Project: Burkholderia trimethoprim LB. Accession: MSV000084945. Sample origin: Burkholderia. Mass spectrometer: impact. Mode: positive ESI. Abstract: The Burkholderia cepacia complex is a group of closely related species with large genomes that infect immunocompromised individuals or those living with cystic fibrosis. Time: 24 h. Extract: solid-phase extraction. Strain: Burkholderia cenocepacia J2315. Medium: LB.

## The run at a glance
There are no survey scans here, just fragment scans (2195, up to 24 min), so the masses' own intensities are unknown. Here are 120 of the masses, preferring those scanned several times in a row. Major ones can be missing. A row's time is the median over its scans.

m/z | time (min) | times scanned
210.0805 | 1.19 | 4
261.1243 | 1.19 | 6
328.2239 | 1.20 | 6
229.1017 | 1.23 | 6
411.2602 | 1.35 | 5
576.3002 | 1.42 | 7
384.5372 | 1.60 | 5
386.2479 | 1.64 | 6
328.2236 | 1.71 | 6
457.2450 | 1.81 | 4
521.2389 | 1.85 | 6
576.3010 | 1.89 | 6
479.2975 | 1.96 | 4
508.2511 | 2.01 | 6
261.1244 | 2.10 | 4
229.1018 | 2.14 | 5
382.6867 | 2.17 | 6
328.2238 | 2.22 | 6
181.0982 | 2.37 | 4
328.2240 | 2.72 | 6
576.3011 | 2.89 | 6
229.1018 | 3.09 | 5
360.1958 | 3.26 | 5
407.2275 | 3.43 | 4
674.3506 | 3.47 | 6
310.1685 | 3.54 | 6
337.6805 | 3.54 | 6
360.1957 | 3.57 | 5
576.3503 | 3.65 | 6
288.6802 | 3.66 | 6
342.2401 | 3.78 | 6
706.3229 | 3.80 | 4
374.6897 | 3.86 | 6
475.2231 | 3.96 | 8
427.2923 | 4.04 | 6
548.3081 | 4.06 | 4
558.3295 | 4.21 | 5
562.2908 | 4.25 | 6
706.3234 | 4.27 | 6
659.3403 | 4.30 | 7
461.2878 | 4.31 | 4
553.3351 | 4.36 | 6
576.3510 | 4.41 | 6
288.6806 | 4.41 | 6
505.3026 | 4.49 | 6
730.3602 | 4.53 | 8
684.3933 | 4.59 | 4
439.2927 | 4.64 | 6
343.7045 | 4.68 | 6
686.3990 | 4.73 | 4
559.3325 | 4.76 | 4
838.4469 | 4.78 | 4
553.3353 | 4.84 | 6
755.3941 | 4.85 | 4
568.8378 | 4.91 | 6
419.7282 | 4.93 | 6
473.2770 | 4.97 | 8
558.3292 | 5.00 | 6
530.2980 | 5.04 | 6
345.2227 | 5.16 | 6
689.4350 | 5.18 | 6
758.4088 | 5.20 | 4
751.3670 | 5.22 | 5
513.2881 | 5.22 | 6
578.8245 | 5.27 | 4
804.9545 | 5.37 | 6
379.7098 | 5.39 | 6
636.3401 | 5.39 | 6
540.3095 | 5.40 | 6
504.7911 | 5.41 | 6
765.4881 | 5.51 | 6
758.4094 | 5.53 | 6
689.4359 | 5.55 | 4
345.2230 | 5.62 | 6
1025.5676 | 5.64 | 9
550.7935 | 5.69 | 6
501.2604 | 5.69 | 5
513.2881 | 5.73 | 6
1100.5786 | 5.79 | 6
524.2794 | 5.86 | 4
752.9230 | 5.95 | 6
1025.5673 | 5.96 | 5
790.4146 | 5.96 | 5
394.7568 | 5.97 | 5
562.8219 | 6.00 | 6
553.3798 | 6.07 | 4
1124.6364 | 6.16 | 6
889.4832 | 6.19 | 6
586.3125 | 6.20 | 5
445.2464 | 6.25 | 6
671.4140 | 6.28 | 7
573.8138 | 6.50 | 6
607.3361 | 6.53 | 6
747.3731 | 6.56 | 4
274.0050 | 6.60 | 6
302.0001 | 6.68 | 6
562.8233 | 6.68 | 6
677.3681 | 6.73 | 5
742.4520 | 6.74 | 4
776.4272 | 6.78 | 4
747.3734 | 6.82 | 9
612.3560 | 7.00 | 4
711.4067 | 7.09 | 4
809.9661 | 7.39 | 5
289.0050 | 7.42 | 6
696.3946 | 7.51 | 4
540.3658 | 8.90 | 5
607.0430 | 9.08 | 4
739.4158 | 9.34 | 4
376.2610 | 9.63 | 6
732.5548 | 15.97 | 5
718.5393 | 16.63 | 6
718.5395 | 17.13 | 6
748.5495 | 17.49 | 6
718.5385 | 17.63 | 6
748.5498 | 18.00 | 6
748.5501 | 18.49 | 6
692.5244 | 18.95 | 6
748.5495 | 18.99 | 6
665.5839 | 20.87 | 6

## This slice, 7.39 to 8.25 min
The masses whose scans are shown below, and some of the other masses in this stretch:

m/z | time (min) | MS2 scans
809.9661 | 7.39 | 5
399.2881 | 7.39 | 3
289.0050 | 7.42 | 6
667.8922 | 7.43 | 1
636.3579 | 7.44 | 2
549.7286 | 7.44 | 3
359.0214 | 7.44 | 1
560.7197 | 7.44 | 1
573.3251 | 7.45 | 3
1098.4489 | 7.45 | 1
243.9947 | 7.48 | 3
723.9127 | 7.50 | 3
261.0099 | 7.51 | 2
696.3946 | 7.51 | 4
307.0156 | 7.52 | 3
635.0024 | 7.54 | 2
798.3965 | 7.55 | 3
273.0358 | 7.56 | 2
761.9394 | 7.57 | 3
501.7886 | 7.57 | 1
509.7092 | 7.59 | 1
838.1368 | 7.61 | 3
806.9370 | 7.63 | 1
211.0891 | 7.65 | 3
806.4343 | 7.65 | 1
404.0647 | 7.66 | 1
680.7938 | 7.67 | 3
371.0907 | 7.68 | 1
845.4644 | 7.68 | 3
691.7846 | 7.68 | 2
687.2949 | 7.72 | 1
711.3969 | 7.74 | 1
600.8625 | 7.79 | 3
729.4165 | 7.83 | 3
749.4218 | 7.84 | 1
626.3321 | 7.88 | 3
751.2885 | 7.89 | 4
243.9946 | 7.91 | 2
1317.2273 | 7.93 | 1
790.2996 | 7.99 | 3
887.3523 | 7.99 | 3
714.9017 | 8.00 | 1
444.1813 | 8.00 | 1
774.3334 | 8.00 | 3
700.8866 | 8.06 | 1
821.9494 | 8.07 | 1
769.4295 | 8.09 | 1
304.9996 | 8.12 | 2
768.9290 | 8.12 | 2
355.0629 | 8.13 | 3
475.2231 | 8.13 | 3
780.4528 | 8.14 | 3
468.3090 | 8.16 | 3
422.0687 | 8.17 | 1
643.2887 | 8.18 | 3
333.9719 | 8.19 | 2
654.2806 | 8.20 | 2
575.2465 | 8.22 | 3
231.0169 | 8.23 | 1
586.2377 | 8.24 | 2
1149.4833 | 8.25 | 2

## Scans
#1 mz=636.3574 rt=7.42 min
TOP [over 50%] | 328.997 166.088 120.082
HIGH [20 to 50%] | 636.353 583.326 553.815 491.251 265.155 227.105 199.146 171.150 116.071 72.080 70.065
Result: By mass alone: 120.082 C8H10N+, 116.071 C5H10NO2+, 72.080 C4H10N+, 70.065 C4H8N+. Often a marker: 120.082 (phenylalanine immonium), 70.065 (proline immonium); isomers are possible. No formula scored well. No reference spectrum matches.

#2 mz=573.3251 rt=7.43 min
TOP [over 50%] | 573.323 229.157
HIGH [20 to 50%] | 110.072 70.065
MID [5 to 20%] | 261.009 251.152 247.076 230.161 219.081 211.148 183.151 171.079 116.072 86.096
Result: By mass alone: 116.072 C5H10NO2+, 86.096 C5H12N+, 70.065 C4H8N+. Often a marker: 70.065 (proline immonium); isomers are possible. No formula scored well. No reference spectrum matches.

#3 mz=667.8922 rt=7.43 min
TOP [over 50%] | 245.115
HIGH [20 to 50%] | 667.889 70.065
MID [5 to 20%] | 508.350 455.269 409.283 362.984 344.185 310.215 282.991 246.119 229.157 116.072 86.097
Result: By mass alone: 116.072 C5H10NO2+, 86.097 C5H12N+, 70.065 C4H8N+. Often a marker: 70.065 (proline immonium); isomers are possible. No formula scored well. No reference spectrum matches.

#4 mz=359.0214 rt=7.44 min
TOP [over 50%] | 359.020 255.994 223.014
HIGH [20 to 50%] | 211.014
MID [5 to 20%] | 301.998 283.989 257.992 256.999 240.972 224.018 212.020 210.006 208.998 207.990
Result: Ion C13H15N2O4S3+, likely [M+H]+ of C13H14N2O4S3; structure open. Estimated probability 0.82. Likely class: Carboxylic acids and derivatives.
Peak assignments: 359.020 C13H15N2O4S3+ (precursor); 301.998 C11H12NO3S3+; 283.989 C11H10NO2S3+; 255.994 C10H10NOS3+; 223.014 C10H9NOS2+•; 211.014 C9H9NOS2+•; 210.006 C9H8NOS2+; 208.998 C9H7NOS2+•; 207.990 C9H6NOS2+

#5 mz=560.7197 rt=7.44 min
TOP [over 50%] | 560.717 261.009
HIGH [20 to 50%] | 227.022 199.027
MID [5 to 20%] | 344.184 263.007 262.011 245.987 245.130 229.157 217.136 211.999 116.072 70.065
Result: By mass alone: 116.072 C5H10NO2+, 70.065 C4H8N+. Often a marker: 70.065 (proline immonium); isomers are possible. No formula scored well. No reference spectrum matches.

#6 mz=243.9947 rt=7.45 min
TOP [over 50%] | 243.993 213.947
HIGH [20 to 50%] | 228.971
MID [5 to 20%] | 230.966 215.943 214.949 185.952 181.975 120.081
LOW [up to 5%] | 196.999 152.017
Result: Ion C9H10NOS3+, likely [M+H]+ of C9H9NOS3; structure open. Estimated probability 0.99.
Peak assignments: 243.993 C9H10NOS3+ (precursor); 228.971 C8H7NOS3+•; 213.947 C7H4NOS3+; 152.017 C7H6NOS+; 120.081 C8H10N+
Possible structures for C9H9NOS3 [M+H]+ (probability): CSc1nc2ccc(O)c(SC)c2s1 (in silico): 8%; CSc1cc(O)c2nc(SC)sc2c1 (in silico): 5%; CSc1nc2c(SC)cc(O)cc2s1 (in silico): 3%; something else: 84%

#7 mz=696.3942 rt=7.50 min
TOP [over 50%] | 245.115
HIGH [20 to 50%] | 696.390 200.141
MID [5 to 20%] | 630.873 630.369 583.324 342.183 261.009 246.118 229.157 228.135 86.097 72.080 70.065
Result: Ion formula probably C32H54N7O10+. This scan alone may not settle the call. Estimated probability 0.67.
Peak assignments: 696.390 C32H54N7O10+ (precursor); 630.369 C29H52N5O10+; 342.183 C19H24N3O3+; 228.135 C10H18N3O3+; 200.141 C9H18N3O2+; 86.097 C5H12N+; 72.080 C4H10N+; 70.065 C4H8N+

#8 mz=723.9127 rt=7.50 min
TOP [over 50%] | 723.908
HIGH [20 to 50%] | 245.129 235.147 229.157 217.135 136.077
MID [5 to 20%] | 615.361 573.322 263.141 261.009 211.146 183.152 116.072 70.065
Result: By mass alone: 136.077 C8H10NO+, 116.072 C5H10NO2+, 70.065 C4H8N+. Often a marker: 136.077 (tyrosine immonium), 70.065 (proline immonium); isomers are possible. No formula scored well. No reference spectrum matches.

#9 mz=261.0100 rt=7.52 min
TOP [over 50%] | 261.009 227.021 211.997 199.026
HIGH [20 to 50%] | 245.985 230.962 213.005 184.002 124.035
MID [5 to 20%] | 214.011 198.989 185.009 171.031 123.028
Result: Ion C10H13O2S3+, likely [M+H]+ of C10H12O2S3; structure open. Estimated probability 1.00.
Peak assignments: 261.009 C10H13O2S3+ (precursor); 245.985 C9H10O2S3+•; 230.962 C8H7O2S3+; 227.021 C10H11O2S2+; 214.011 C9H10O2S2+•; 213.005 C9H9O2S2+; 211.997 C9H8O2S2+•; 199.026 C9H11OS2+; 198.989 C8H7O2S2+; 185.009 C8H9OS2+; 184.002 C8H8OS2+•; 171.031 C8H11S2+; 124.035 C7H8S+•; 123.028 C7H7S+

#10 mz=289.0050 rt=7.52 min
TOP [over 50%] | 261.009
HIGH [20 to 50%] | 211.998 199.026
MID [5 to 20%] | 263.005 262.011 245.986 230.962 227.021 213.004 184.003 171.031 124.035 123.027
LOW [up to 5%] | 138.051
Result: Ion C11H13O3S3+, likely [M+H]+ of C11H12O3S3; structure open. Estimated probability 0.84.
Peak assignments: 261.009 C10H13O2S3+; 245.986 C9H10O2S3+•; 230.962 C8H7O2S3+; 227.021 C10H11O2S2+; 211.998 C9H8O2S2+•; 199.026 C9H11OS2+; 171.031 C8H11S2+; 123.027 C7H7S+
Possible structures for C11H14O4S3 [M+H-H2O]+ (probability): CSc1c(O)c(SC)c(SC)c(O)c1CC(=O)O: 11%; something else: 89%

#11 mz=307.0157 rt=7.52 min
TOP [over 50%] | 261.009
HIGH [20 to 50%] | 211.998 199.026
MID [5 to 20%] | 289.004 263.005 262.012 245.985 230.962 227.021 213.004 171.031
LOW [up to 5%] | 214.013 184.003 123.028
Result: C11H14O4S3, [M+H]+, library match (level 2). SMILES CSc1c(O)c(SC)c(SC)c(O)c1CC(=O)O Stereochemistry is not determined.
Peak assignments: 289.004 C11H13O3S3+; 261.009 C10H13O2S3+; 245.985 C9H10O2S3+•; 230.962 C8H7O2S3+; 227.021 C10H11O2S2+; 213.004 C9H9O2S2+; 211.998 C9H8O2S2+•; 199.026 C9H11OS2+; 171.031 C8H11S2+

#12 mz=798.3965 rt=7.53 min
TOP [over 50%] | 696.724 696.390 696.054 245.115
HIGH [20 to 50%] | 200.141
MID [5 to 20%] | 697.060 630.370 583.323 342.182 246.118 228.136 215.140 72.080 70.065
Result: By mass alone: 72.080 C4H10N+, 70.065 C4H8N+. No formula scored well. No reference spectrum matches.

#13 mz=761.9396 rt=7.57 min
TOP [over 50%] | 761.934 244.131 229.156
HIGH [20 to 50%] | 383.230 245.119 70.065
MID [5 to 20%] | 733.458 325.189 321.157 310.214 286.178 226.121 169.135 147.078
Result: By mass alone: 169.135 C9H17N2O+, 70.065 C4H8N+. Often a marker: 70.065 (proline immonium); isomers are possible. No formula scored well. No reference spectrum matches.

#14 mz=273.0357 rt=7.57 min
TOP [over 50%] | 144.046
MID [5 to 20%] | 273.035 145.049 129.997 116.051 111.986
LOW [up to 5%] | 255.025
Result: Likely Indolokine A5, O=C(O)c1csc(C(=O)c2c[nH]c3ccccc23)n1 (C13H8N2O3S, [M+H]+). Estimated probability 0.74. Likely class: Indoles and derivatives.
Peak assignments: 273.035 C13H9N2O3S+ (precursor); 255.025 C13H7N2O2S+; 144.046 C9H6NO+; 129.997 C4H4NO2S+; 111.986 C4H2NOS+
Possible structures for C13H8N2O3S [M+H]+ (probability): Indolokine A5, O=C(O)c1csc(C(=O)c2c[nH]c3ccccc23)n1: 74%; 1H-indole-3-carbonyl 1,3-thiazole-4-carboxylate, O=C(OC(=O)c1c[nH]c2ccccc12)c1cscn1: 3%; something else: 23%

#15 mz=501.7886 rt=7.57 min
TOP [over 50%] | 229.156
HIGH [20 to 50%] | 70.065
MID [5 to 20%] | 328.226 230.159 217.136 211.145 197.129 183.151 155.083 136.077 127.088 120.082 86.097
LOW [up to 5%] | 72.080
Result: By mass alone: 127.088 C6H11N2O+, 120.082 C8H10N+, 86.097 C5H12N+, 70.065 C4H8N+. Often a marker: 70.065 (proline immonium); isomers are possible. No formula scored well. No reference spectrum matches.

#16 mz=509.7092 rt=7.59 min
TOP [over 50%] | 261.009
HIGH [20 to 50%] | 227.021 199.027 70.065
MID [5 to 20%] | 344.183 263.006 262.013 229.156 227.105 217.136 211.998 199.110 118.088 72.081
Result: By mass alone: 118.088 C5H12NO2+, 72.081 C4H10N+, 70.065 C4H8N+. Often a marker: 70.065 (proline immonium); isomers are possible. No formula scored well. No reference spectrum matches.

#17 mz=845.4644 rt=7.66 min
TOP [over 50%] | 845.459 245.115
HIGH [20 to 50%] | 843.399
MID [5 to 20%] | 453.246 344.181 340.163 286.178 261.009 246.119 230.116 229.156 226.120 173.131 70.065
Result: By mass alone: 70.065 C4H8N+. No formula scored well. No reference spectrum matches.

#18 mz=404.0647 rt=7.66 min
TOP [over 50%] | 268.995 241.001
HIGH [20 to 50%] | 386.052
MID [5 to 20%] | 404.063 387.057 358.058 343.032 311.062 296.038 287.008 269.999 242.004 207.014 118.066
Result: Ion formula probably C19H18NO5S2+. Estimated probability 0.66.
Peak assignments: 404.063 C19H18NO5S2+ (precursor); 386.052 C19H16NO4S2+; 358.058 C18H16NO3S2+; 296.038 C16H10NO3S+; 268.995 C11H9O4S2+; 241.001 C10H9O3S2+; 118.066 C8H8N+

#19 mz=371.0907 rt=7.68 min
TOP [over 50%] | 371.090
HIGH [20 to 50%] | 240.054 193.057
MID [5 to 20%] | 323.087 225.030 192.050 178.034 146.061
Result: Losses from the precursor: CH4S to 323.087, C6H10O4 to 225.030. Tentative formulas, best first: C19H19N2O2S2+ 0.19; C15H19N2O7S+ 0.10. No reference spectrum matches.

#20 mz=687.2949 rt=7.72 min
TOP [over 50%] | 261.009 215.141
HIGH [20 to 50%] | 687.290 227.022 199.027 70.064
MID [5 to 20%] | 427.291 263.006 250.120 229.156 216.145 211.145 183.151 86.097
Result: By mass alone: 86.097 C5H12N+, 70.064 C4H8N+. Often a marker: 70.064 (proline immonium); isomers are possible. No formula scored well. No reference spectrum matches.

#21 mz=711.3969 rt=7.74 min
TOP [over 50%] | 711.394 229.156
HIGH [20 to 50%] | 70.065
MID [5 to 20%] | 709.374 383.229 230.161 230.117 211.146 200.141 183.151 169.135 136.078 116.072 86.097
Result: By mass alone: 169.135 C9H17N2O+, 136.078 C8H10NO+, 116.072 C5H10NO2+, 86.097 C5H12N+, 70.065 C4H8N+. Often a marker: 70.065 (proline immonium); isomers are possible. No formula scored well. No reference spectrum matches.

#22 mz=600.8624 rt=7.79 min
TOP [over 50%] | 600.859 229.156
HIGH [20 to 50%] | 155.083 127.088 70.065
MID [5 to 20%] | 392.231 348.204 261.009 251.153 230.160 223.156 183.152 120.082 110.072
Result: By mass alone: 120.082 C8H10N+, 70.065 C4H8N+. Often a marker: 70.065 (proline immonium); isomers are possible. No formula scored well. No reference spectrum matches.

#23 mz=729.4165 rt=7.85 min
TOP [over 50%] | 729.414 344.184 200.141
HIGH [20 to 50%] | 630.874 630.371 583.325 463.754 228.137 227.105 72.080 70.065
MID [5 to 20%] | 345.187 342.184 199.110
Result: By mass alone: 72.080 C4H10N+, 70.065 C4H8N+. Often a marker: 70.065 (proline immonium); isomers are possible. No formula scored well. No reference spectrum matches.

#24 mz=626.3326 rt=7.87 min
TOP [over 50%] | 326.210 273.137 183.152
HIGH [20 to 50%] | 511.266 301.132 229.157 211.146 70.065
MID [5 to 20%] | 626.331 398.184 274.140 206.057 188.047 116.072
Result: Ion C31H44N7O7+, likely [M+H]+ of C31H43N7O7; structure open. Estimated probability 0.75.
Peak assignments: 626.331 C31H44N7O7+ (precursor); 511.266 C26H35N6O5+; 398.184 C20H24N5O4+; 301.132 C15H17N4O3+; 211.146 C11H19N2O2+; 206.057 C9H8N3O3+; 188.047 C9H6N3O2+; 116.072 C5H10NO2+; 70.065 C4H8N+

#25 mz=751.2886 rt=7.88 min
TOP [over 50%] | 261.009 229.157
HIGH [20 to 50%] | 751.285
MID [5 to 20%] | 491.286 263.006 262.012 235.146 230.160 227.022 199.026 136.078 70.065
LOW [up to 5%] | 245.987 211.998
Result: By mass alone: 136.078 C8H10NO+, 70.065 C4H8N+. No formula scored well. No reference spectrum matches.

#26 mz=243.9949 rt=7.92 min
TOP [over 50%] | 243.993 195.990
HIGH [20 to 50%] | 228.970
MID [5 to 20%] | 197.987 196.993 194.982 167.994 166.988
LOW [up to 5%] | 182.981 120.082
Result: Ion C9H10NOS3+, likely [M+H]+ of C9H9NOS3; structure open. Estimated probability 0.98. Likely class: Benzothiazoles.
Peak assignments: 243.993 C9H10NOS3+ (precursor); 228.970 C8H7NOS3+•; 195.990 C8H6NOS2+; 194.982 C8H5NOS2+•; 167.994 C7H6NS2+; 120.082 C8H10N+
Possible structures for C9H9NOS3 [M+H]+ (probability): CSc1c(O)cc2scnc2c1SC (in silico): 7%; CSc1nc2ccc(O)c(SC)c2s1 (in silico): 4%; something else: 89%

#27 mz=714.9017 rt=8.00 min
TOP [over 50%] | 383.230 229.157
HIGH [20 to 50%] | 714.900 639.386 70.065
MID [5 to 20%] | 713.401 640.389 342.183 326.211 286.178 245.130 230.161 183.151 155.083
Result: By mass alone: 70.065 C4H8N+. Often a marker: 70.065 (proline immonium); isomers are possible. No formula scored well. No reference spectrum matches.

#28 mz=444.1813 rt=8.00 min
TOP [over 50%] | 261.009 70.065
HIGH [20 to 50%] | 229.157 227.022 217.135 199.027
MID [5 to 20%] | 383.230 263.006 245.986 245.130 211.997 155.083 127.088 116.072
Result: By mass alone: 116.072 C5H10NO2+, 70.065 C4H8N+. Often a marker: 70.065 (proline immonium); isomers are possible. No formula scored well. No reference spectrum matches.

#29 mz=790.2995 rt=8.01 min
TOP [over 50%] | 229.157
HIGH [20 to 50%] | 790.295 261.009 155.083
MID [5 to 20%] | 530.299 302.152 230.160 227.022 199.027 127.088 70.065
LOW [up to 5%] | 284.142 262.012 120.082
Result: By mass alone: 127.088 C6H11N2O+, 70.065 C4H8N+. No formula scored well. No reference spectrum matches.

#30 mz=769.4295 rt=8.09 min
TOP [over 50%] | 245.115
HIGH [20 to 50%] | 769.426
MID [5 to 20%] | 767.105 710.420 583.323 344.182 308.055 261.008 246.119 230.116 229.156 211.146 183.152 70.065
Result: By mass alone: 70.065 C4H8N+. Often a marker: 70.065 (proline immonium); isomers are possible. No formula scored well. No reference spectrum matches.

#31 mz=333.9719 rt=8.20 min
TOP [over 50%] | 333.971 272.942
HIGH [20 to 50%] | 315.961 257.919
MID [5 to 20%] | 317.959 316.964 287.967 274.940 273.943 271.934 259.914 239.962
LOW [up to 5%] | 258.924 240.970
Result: Likely inorganic or metal-containing ion. Estimated probability 0.80.

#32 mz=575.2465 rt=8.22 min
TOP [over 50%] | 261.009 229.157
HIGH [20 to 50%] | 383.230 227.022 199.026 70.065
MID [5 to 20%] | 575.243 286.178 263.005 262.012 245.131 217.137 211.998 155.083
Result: By mass alone: 70.065 C4H8N+. Often a marker: 70.065 (proline immonium); isomers are possible. No formula scored well. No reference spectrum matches.

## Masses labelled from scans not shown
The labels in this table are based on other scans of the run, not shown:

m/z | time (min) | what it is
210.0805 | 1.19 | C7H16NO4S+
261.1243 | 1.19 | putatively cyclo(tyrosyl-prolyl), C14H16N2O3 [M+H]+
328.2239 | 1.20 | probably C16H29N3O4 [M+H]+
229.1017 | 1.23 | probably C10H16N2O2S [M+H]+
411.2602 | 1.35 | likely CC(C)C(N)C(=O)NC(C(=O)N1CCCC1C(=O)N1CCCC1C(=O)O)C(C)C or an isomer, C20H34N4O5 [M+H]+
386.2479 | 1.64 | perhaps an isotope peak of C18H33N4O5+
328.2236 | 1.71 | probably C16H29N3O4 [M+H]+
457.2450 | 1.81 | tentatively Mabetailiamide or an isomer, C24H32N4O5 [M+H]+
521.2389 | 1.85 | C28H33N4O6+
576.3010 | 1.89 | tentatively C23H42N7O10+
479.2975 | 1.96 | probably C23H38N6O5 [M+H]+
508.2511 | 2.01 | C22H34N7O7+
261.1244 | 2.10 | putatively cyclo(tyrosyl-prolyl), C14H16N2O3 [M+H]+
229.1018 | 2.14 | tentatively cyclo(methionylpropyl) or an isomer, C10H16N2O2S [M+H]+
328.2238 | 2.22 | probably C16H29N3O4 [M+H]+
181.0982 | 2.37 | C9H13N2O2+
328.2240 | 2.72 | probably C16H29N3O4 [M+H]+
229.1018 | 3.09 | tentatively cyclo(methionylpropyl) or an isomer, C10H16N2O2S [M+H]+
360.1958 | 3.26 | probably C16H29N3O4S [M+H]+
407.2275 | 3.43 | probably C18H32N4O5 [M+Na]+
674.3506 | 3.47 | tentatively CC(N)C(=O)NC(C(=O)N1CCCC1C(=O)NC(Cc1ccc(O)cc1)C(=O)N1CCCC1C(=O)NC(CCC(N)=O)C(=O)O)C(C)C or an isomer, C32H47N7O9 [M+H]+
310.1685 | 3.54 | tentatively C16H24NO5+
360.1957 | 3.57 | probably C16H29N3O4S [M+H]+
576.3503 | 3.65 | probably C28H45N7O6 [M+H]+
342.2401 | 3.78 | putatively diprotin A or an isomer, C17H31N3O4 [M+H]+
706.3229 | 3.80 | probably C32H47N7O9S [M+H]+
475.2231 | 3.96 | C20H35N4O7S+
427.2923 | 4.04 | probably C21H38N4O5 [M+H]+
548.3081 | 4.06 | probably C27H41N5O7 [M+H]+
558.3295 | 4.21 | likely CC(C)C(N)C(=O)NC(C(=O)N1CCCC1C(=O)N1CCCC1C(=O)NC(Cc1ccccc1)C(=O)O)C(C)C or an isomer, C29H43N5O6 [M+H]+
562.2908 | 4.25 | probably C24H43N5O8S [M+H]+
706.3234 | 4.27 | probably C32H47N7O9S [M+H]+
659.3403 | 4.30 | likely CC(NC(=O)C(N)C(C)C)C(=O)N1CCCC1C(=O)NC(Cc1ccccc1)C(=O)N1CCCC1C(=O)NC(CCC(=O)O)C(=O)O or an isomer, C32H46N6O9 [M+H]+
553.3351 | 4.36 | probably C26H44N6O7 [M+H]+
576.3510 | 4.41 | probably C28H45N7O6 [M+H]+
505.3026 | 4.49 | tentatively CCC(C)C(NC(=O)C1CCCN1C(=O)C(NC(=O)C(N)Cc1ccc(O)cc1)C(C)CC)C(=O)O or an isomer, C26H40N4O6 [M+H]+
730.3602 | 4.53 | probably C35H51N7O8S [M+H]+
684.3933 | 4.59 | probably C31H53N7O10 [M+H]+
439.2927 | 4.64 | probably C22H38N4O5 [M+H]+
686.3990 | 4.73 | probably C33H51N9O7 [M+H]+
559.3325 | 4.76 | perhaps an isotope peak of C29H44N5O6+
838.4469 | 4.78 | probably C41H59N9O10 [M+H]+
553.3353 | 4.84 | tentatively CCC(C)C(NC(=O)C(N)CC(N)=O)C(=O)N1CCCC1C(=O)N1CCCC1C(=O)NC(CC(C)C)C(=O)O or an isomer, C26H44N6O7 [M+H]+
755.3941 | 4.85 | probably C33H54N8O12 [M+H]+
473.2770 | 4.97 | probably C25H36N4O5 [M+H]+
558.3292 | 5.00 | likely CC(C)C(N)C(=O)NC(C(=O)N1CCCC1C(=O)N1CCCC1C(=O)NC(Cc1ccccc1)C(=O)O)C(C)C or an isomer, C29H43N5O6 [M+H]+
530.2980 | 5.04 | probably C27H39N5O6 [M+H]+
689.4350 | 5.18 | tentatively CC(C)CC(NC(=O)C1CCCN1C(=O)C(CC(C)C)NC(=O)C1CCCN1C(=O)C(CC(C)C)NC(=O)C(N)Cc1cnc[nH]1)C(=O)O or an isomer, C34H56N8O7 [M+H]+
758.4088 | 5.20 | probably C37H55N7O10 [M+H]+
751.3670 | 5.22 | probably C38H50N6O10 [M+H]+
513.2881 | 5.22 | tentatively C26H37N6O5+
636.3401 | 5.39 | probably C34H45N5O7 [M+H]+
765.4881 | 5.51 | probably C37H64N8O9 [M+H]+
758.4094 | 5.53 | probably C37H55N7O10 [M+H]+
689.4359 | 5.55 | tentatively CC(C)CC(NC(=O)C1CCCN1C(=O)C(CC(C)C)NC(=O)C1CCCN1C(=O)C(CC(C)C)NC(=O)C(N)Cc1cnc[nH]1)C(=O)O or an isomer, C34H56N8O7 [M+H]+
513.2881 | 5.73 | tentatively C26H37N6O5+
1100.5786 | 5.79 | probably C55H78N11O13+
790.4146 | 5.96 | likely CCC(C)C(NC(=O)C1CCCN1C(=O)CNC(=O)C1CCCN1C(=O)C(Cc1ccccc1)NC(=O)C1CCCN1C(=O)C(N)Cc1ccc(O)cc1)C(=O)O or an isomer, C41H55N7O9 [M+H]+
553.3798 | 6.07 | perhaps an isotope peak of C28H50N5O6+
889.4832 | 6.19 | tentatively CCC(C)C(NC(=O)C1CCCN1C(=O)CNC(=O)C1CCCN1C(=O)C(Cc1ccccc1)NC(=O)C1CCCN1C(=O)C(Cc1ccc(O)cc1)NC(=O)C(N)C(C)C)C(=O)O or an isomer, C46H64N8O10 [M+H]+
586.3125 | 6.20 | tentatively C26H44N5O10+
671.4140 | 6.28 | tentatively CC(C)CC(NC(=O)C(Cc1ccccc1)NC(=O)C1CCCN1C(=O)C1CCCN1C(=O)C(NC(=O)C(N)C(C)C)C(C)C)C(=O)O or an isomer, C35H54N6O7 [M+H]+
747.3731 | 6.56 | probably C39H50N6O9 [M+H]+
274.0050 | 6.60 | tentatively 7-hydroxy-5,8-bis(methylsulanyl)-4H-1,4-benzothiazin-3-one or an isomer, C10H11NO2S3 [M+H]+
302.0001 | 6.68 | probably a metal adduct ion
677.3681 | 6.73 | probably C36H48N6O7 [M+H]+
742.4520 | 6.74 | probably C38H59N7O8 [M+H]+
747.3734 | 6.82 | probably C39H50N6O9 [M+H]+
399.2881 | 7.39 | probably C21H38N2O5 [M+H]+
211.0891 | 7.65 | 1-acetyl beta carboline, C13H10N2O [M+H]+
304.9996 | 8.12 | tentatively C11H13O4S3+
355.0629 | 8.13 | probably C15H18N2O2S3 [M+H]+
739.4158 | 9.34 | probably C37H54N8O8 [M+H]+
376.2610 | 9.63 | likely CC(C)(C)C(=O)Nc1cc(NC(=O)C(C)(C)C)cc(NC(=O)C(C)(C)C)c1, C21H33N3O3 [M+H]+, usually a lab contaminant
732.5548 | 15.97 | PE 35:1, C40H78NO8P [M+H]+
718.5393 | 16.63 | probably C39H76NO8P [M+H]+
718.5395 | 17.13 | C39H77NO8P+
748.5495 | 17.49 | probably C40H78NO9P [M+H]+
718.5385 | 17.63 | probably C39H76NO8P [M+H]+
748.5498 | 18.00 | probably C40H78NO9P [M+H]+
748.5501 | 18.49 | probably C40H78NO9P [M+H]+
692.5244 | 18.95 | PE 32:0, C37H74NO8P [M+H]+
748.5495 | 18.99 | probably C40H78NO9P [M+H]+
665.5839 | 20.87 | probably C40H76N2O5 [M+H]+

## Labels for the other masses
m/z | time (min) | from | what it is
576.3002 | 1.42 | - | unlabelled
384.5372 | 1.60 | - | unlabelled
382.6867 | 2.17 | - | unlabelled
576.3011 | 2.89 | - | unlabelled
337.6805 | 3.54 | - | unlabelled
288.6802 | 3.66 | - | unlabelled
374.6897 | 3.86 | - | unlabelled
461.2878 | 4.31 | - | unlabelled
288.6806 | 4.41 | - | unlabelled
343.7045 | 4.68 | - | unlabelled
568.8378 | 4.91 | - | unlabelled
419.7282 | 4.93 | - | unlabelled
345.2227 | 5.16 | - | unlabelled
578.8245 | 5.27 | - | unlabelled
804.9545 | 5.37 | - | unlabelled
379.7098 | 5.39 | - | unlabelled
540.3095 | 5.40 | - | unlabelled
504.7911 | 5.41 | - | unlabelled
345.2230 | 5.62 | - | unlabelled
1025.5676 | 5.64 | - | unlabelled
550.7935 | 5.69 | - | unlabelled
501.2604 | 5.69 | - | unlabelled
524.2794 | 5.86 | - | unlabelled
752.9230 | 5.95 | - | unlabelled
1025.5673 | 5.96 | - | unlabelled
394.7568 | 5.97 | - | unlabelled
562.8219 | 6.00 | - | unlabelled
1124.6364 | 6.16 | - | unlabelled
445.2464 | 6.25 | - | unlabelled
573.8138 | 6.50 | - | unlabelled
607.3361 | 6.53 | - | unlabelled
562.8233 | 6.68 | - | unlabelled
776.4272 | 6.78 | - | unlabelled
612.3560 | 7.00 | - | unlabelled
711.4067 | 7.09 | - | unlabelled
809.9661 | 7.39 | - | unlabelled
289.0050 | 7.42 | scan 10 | probably C11H12O3S3 [M+H]+
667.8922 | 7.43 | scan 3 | unlabelled
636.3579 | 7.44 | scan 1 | unlabelled
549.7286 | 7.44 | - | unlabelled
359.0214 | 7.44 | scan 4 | probably C13H14N2O4S3 [M+H]+
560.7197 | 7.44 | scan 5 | unlabelled
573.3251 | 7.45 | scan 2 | unlabelled
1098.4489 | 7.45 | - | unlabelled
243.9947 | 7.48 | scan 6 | probably C9H9NOS3 [M+H]+
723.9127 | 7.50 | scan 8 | unlabelled
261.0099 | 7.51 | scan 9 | probably C10H12O2S3 [M+H]+
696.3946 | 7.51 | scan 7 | tentatively C32H54N7O10+
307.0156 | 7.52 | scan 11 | putatively CSc1c(O)c(SC)c(SC)c(O)c1CC(=O)O, C11H14O4S3 [M+H]+
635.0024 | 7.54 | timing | probably [2M+Na]+ of the molecule that gives 307.0156 (putatively CSc1c(O)c(SC)c(SC)c(O)c1CC(=O)O)
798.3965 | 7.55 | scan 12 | unlabelled
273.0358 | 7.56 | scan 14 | likely Indolokine A5, C13H8N2O3S [M+H]+
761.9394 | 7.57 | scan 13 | unlabelled
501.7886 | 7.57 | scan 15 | unlabelled
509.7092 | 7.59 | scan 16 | unlabelled
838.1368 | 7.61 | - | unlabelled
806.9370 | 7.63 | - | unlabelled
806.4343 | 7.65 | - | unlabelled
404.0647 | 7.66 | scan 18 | tentatively C19H18NO5S2+
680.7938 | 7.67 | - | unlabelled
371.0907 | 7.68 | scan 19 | unlabelled
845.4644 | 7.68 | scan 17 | unlabelled
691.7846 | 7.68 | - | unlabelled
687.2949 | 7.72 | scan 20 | unlabelled
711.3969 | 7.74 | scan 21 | unlabelled
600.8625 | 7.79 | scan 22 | unlabelled
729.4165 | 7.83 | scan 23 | unlabelled
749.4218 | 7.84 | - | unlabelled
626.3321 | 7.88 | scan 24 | probably C31H43N7O7 [M+H]+
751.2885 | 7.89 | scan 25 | unlabelled
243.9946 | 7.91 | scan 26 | probably C9H9NOS3 [M+H]+
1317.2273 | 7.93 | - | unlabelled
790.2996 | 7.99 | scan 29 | unlabelled
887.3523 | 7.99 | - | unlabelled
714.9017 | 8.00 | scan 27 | unlabelled
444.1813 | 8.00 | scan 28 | unlabelled
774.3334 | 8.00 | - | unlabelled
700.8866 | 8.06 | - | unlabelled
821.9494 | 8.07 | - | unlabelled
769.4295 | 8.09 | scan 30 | unlabelled
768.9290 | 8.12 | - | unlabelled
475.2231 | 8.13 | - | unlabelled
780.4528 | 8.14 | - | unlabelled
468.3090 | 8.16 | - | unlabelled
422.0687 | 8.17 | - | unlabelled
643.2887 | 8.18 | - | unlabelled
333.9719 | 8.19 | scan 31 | probably an inorganic or metal-containing ion
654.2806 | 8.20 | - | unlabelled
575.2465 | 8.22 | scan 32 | unlabelled
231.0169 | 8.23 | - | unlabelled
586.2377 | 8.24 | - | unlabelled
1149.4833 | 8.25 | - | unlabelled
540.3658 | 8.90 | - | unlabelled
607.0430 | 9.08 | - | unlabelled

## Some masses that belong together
- At 7.52 min, 2 masses probably come from one molecule, putatively CSc1c(O)c(SC)c(SC)c(O)c1CC(=O)O (C11H14O4S3): 307.0156 [M+H]+ and 635.0024 [2M+Na]+.